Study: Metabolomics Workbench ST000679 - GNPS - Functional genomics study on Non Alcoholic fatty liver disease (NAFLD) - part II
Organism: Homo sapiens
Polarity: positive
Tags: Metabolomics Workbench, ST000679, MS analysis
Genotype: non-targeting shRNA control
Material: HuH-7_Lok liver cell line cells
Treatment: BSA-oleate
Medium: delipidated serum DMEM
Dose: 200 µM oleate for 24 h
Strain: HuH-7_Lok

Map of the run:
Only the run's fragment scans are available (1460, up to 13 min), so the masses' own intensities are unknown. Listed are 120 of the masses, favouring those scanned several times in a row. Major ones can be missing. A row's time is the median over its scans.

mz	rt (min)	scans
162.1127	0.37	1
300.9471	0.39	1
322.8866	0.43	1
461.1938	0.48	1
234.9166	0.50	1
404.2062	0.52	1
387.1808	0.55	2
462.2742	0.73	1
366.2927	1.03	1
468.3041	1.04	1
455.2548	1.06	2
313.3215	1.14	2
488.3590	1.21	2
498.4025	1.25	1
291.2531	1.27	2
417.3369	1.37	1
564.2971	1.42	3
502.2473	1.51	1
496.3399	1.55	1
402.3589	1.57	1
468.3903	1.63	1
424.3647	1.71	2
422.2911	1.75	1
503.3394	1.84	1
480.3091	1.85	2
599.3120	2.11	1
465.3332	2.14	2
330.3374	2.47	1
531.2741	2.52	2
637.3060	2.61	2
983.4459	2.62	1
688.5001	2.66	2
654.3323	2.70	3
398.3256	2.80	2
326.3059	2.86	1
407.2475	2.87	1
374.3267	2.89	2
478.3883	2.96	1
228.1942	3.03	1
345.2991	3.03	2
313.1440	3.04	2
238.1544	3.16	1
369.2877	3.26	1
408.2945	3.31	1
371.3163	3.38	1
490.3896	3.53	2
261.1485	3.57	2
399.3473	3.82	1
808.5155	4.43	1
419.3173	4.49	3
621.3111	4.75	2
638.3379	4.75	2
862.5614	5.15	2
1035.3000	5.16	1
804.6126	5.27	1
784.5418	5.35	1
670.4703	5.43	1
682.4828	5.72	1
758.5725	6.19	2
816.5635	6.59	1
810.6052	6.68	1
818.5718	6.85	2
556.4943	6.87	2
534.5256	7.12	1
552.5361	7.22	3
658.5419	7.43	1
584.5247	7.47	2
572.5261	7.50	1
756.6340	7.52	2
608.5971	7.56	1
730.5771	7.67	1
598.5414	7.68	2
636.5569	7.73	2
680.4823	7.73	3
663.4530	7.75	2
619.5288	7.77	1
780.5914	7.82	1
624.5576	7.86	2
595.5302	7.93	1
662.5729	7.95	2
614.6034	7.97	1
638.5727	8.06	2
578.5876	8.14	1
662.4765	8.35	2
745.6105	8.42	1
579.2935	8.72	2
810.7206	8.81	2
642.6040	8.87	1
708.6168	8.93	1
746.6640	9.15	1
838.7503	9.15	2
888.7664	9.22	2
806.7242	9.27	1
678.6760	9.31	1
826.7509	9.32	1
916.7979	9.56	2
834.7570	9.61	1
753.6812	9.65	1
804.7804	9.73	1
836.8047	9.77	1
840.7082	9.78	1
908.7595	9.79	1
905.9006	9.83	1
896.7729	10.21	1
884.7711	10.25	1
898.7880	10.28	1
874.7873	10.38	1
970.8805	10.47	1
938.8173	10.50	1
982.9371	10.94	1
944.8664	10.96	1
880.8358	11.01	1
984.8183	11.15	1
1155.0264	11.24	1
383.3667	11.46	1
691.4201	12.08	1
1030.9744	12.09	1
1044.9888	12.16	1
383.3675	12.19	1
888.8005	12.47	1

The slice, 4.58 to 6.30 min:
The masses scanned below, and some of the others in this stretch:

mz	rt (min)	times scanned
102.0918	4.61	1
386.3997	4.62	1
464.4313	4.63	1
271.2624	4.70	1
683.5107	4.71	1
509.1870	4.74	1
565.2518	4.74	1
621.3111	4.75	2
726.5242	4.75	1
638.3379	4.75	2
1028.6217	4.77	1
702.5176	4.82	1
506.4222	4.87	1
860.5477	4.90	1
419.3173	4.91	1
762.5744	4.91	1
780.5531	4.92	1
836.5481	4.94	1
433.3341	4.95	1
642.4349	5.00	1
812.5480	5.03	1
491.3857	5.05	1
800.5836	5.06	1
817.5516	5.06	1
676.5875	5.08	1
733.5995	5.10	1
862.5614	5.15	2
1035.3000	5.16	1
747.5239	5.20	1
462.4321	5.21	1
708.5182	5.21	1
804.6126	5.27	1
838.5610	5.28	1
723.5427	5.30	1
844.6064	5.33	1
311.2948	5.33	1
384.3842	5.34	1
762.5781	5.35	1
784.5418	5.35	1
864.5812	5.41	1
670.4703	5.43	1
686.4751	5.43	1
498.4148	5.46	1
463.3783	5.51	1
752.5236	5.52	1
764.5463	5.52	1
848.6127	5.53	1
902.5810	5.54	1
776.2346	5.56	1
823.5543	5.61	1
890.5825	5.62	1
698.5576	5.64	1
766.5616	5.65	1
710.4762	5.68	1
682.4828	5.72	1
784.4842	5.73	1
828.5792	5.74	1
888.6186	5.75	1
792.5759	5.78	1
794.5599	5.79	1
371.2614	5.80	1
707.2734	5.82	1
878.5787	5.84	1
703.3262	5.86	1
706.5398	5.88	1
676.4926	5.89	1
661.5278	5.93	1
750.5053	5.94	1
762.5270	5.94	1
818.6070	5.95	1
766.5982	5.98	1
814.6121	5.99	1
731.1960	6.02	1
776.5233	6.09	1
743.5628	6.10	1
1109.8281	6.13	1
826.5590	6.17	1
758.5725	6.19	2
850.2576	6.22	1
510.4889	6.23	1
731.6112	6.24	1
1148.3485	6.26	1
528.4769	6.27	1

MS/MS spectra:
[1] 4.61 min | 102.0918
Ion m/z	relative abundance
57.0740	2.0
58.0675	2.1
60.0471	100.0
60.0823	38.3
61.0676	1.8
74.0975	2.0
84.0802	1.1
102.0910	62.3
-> Ion formula probably C5H12NO+.

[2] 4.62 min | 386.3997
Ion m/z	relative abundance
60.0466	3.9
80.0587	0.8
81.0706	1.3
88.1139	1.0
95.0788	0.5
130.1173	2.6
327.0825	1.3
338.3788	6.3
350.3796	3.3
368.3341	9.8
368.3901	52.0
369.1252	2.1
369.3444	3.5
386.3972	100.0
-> Assigned product ions: 368.3901 C24H50NO+, 338.3788 C23H48N+. C24H52NO2+; most likely C24H51NO2 as [M+H]+. No structure assigned.

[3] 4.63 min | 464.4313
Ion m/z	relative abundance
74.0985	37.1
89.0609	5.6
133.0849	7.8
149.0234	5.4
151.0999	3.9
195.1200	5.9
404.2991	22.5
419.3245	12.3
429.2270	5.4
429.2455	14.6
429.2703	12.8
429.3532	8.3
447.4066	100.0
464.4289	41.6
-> C26H58NO5+; most likely C26H54O5 as [M+NH4]+. No structure assigned. This scan alone may not settle the call.
Structure candidates for C26H54O5 [M+NH4]+, most likely first:
  2-[2-[2-(2-octadecoxyethoxy)ethoxy]ethoxy]ethanol, CCCCCCCCCCCCCCCCCCOCCOCCOCCOCCO 0.43
  something else 0.57

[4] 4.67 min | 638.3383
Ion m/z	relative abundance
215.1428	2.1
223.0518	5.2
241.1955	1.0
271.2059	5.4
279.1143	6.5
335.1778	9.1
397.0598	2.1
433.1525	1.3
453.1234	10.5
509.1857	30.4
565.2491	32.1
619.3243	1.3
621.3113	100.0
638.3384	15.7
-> Losses from the precursor: NH3 to 621.3113. Peaks explained: 621.3113 C33H51O7P2+, 565.2491 C29H43O7P2+, 509.1857 C25H35O7P2+, 453.1234 C21H27O7P2+, 279.1143 C15H20O3P+, 271.2059 C19H27O+. Ion formula probably C33H54NO7P2+.
Structure candidates for C33H50O7P2 [M+NH4]+, most likely first:
  CC(C)(C)c1ccc(OP2OCC3(CO2)COP(=O)(Oc2ccc(C(C)(C)C)cc2C(C)(C)C)OC3)c(C(C)(C)C)c1 0.39
  something else 0.61

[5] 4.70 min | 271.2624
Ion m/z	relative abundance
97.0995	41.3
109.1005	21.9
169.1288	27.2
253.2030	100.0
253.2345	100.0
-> Ion formula probably C17H35O2+. This scan alone may not settle the call.

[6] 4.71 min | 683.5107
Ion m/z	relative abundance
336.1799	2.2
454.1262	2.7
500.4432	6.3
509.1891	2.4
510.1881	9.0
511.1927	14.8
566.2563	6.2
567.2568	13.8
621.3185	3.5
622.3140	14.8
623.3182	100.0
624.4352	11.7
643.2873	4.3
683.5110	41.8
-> Losses from the precursor: C3H9N to 624.4352. Fragments: 624.4352 C33H64NNaO6P+, 500.4432 C31H59NNaO2+. Ion formula probably C36H73N2NaO6P+. Much of the strong signal is not assigned to this ion.

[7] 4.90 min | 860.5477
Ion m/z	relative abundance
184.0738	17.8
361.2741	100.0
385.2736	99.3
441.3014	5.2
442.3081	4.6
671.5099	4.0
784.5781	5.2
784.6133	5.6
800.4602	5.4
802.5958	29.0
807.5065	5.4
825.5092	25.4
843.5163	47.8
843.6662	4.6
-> Peaks explained: 843.5163 C48H76O10P+, 361.2741 C23H37O3+. Ion formula probably C48H79NO10P+.

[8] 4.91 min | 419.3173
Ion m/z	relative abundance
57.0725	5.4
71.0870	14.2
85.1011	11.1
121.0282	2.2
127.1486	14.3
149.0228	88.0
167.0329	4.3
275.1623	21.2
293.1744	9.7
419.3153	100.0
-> Fragments: 293.1744 C17H25O4+, 149.0228 C8H5O3+, 127.1486 C9H19+, 85.1011 C6H13+. Likely Diisononyl phthalate, CC(C)CCCCCCOC(=O)c1ccccc1C(=O)OCCCCCCC(C)C or a close isomer (C26H42O4, [M+H]+). Likely class: Benzene and substituted derivatives.

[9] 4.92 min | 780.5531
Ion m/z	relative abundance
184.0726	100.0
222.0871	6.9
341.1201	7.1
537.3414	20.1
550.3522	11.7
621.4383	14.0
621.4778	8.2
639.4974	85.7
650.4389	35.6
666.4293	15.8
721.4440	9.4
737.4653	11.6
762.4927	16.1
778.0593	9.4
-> Fragments are those of a phosphatidylcholine. Mass fits PC 36:5, C44H78NO8P, as [M+H]+.

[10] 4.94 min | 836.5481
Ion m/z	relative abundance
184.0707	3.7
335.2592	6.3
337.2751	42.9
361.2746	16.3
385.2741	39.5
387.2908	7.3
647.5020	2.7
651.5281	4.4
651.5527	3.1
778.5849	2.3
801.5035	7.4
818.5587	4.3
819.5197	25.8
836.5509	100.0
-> Losses from the precursor: NH3 to 819.5197. Formula: undetermined. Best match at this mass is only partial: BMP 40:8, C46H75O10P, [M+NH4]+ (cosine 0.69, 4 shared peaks).

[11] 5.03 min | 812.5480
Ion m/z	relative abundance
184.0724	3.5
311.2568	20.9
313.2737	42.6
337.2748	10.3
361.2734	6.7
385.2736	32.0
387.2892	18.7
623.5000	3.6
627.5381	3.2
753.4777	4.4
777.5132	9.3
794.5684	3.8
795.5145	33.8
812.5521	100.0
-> Formula: undetermined. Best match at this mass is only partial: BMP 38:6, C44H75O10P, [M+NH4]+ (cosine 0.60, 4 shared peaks).

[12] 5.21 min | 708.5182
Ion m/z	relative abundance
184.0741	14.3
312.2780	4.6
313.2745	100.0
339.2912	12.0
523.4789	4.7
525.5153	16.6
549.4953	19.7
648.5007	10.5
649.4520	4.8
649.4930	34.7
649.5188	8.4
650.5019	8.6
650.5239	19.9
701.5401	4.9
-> Fragment formulas: 339.2912 C21H39O3+, 313.2745 C19H37O3+, 184.0741 C5H15NO4P+. Ion formula probably C37H75NO9P+. Likely class: Glycerophospholipids.

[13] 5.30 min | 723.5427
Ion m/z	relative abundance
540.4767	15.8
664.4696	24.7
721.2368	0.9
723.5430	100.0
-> C39H77N2NaO6P+; most likely C39H77N2O6P as [M+Na]+. No structure assigned. Likely class: Sphingolipids.

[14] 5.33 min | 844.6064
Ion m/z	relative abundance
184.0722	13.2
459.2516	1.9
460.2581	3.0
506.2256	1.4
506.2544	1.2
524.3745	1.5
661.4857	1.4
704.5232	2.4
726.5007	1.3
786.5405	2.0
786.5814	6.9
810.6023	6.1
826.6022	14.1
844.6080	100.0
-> Ion formula probably C46H87NO10P+. Likely class: Glycerophospholipids.

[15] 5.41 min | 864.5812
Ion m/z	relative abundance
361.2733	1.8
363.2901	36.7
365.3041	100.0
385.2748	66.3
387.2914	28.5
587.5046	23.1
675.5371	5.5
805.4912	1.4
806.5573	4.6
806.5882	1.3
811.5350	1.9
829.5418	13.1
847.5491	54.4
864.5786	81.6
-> Fragments: 847.5491 C48H80O10P+, 829.5418 C48H78O9P+, 587.5046 C38H67O4+, 385.2748 C25H37O3+, 365.3041 C23H41O3+, 363.2901 C23H39O3+. Composition C48H83NO10P+; not identified further. Likely class: Glycerophospholipids.

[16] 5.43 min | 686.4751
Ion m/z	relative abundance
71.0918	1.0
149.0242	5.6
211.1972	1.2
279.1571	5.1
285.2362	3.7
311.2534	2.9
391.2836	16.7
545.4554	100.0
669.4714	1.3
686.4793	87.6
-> PE 32:3, C37H68NO8P, [M+H]+; phosphatidylethanolamine by its class-specific fragments.

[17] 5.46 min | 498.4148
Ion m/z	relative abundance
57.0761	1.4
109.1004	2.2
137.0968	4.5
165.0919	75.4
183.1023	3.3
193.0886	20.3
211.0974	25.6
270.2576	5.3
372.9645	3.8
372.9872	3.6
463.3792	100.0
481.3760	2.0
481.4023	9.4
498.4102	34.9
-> Assigned ions: 463.3792 C29H51O4+, 165.0919 C10H13O2+. C29H56NO5+; most likely C29H52O5 as [M+NH4]+. No structure assigned.

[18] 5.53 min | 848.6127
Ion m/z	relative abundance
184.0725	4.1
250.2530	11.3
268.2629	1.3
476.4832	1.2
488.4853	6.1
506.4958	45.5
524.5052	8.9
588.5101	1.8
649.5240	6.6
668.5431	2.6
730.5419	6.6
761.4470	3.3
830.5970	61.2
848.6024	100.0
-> Fragment formulas: 830.5970 C45H84NO12+, 524.5052 C33H66NO3+, 506.4958 C33H64NO2+, 250.2530 C17H32N+. C45H86NO13+; most likely C45H85NO13 as [M+H]+. No structure assigned. Likely class: Sphingolipids.

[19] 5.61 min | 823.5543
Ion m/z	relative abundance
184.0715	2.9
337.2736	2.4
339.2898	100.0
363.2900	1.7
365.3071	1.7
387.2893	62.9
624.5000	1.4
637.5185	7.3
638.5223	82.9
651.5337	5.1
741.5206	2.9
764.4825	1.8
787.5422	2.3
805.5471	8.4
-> Fragment formulas: 387.2893 C25H39O3+, 339.2898 C21H39O3+. C46H80O10P+; most likely C46H79O10P as [M+H]+. No structure assigned. Likely class: Glycerophospholipids.

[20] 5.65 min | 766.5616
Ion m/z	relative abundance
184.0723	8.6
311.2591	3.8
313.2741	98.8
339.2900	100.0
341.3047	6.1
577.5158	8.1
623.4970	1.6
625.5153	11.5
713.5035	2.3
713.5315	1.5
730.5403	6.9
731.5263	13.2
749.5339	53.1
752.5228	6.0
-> Peaks explained: 749.5339 C40H78O10P+, 339.2900 C21H39O3+, 313.2741 C19H37O3+. C40H81NO10P+; most likely C40H77O10P as [M+NH4]+. No structure assigned. Likely class: Glycerophospholipids.

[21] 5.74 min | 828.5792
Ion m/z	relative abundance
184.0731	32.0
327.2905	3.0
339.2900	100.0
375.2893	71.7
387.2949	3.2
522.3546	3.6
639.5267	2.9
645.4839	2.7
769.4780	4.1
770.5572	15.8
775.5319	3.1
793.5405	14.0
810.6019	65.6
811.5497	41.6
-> Losses from the precursor: NH3 to 811.5497, H2O + NH3 to 793.5405. Fragment formulas: 811.5497 C45H80O10P+, 375.2893 C24H39O3+, 339.2900 C21H39O3+, 184.0731 C5H15NO4P+. Tentatively the lipid PS 39:3 (C45H82NO10P, [M+H]+).

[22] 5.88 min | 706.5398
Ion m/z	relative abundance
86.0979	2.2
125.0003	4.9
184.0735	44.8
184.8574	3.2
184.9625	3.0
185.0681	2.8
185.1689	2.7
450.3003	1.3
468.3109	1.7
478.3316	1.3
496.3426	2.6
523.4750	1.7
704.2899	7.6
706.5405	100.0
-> Peaks explained: 496.3426 C24H51NO7P+, 184.0735 C5H15NO4P+, 125.0003 C2H6O4P+. Lipid: PC 30:0 (C38H76NO8P, [M+H]+).

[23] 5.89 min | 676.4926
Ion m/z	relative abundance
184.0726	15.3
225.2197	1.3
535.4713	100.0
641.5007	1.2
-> Assigned product ions: 535.4713 C34H63O4+, 184.0726 C5H15NO4P+. Composition C36H71NO8P+; not identified further. Likely class: Glycerophospholipids.

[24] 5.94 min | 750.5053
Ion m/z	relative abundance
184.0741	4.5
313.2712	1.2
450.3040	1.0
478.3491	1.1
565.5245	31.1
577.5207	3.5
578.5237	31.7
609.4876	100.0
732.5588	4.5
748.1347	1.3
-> Appears at about the same time as scan 22, and the two masses fit one molecule, C38H76NO8P, as [M+H]+ there and [M+2Na-H]+ here. Without that clue: Level 3: PE 37:6 | C42H72NO8P | [M+H]+.

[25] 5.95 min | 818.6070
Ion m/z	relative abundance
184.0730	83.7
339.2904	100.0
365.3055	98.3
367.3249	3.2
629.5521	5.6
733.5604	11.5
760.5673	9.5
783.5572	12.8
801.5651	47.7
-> Assigned ions: 760.5673 C45H79NO6P+, 365.3055 C23H41O3+, 339.2904 C21H39O3+, 184.0730 C5H15NO4P+. [M+H]+ of PC O-40:7, C48H84NO7P (rule-based lipid annotation). Only the total of carbons and double bonds is known.

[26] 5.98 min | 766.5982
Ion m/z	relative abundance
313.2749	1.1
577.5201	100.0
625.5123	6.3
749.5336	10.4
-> Ion formula probably C48H80NO6+.

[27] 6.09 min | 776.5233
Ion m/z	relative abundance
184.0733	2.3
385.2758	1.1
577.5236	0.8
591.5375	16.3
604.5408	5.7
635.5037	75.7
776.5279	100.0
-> PE 39:7, C44H74NO8P, [M+H]+; phosphatidylethanolamine by its class-specific fragments.

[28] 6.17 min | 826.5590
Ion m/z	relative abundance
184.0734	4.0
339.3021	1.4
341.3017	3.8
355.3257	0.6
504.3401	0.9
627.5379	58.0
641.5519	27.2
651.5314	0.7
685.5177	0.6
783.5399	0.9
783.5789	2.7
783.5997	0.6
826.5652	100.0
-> Fragments are those of a phosphatidylserine. Mass fits PS 39:4, C45H80NO10P, as [M+H]+.

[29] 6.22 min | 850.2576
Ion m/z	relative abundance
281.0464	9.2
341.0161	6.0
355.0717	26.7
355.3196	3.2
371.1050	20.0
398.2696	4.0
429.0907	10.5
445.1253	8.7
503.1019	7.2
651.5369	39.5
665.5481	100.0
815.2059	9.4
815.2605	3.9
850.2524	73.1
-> Reads as siloxane background ion. This scan alone may not settle the call.

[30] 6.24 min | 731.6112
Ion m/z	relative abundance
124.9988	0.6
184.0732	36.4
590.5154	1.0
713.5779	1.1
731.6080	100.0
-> Composition C41H84N2O6P+; not identified further. Likely class: Sphingolipids.

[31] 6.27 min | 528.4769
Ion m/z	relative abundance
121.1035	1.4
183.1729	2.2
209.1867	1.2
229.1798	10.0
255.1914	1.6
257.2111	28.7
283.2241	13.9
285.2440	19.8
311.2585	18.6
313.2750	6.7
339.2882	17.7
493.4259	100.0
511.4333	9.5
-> Candidate ion formulas, none certain: C35H62NO2+, score 0.40. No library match.

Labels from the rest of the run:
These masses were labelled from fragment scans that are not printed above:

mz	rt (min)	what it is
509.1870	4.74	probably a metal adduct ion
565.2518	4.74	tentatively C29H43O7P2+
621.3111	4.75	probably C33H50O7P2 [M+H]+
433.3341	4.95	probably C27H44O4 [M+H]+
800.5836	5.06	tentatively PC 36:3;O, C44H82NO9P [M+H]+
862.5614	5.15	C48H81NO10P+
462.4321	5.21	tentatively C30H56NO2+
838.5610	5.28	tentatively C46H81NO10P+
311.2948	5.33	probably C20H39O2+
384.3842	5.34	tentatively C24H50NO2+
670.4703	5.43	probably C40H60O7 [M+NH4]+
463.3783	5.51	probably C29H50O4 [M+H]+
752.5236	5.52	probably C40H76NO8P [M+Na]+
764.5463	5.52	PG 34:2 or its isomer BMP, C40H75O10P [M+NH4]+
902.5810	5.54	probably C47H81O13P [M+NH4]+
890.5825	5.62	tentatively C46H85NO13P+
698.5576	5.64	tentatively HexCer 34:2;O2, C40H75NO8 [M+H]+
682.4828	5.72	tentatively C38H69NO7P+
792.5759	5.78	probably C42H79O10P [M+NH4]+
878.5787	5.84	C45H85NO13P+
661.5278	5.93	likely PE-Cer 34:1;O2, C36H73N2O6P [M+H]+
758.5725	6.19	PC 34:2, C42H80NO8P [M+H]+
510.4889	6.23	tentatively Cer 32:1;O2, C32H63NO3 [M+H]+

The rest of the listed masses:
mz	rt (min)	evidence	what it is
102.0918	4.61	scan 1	tentatively C5H12NO+
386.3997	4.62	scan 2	probably C24H51NO2 [M+H]+
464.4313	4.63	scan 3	probably C26H54O5 [M+NH4]+
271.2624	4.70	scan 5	tentatively C17H35O2+
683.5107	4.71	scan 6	tentatively C36H73N2NaO6P+ (the spectrum may be mixed)
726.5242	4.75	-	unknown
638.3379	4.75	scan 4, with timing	probably [M+NH4]+ of the molecule that gives 621.3111 (C33H50O7P2)
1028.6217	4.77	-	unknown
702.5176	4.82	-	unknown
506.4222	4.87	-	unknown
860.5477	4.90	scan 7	tentatively C48H79NO10P+
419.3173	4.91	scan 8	likely Diisononyl phthalate or an isomer, C26H42O4 [M+H]+, usually a lab contaminant
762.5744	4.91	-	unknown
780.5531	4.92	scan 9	PC 36:5, C44H78NO8P [M+H]+
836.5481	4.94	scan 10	unknown
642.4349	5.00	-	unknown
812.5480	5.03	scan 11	unknown
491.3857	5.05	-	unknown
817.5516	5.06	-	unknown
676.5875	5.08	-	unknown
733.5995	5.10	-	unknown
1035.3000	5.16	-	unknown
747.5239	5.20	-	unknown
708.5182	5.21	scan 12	tentatively C37H75NO9P+
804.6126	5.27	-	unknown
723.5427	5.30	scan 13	probably C39H77N2O6P [M+Na]+
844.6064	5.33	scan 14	tentatively C46H87NO10P+
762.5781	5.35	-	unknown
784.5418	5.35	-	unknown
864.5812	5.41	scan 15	C48H83NO10P+
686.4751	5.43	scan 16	PE 32:3, C37H68NO8P [M+H]+
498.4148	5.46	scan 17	probably C29H52O5 [M+NH4]+
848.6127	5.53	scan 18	probably C45H85NO13 [M+H]+
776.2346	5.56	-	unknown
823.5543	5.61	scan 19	probably C46H79O10P [M+H]+
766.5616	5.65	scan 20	probably C40H77O10P [M+NH4]+
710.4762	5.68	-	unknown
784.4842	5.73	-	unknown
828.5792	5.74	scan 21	tentatively PS 39:3, C45H82NO10P [M+H]+
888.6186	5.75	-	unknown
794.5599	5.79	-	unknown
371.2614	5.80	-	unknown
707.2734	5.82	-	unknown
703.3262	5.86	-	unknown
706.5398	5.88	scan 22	PC 30:0, C38H76NO8P [M+H]+
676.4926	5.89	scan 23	C36H71NO8P+
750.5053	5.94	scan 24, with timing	PE 37:6, C42H72NO8P [M+H]+, though it may just be [M+2Na-H]+ of the molecule that gives 706.5398 (PC 30:0)
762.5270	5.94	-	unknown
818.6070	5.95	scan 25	PC O-40:7, C48H84NO7P [M+H]+
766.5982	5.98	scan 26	tentatively C48H80NO6+
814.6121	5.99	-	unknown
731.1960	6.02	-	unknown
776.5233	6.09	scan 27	PE 39:7, C44H74NO8P [M+H]+
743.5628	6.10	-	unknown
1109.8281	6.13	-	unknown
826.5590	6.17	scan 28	PS 39:4, C45H80NO10P [M+H]+
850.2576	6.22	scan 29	probably a siloxane background ion
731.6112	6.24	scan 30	C41H84N2O6P+
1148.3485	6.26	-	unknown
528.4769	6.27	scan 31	unknown

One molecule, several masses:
- At 4.75 min, 2 masses probably come from one molecule, C33H50O7P2: 621.3111 [M+H]+ and 638.3379 [M+NH4]+.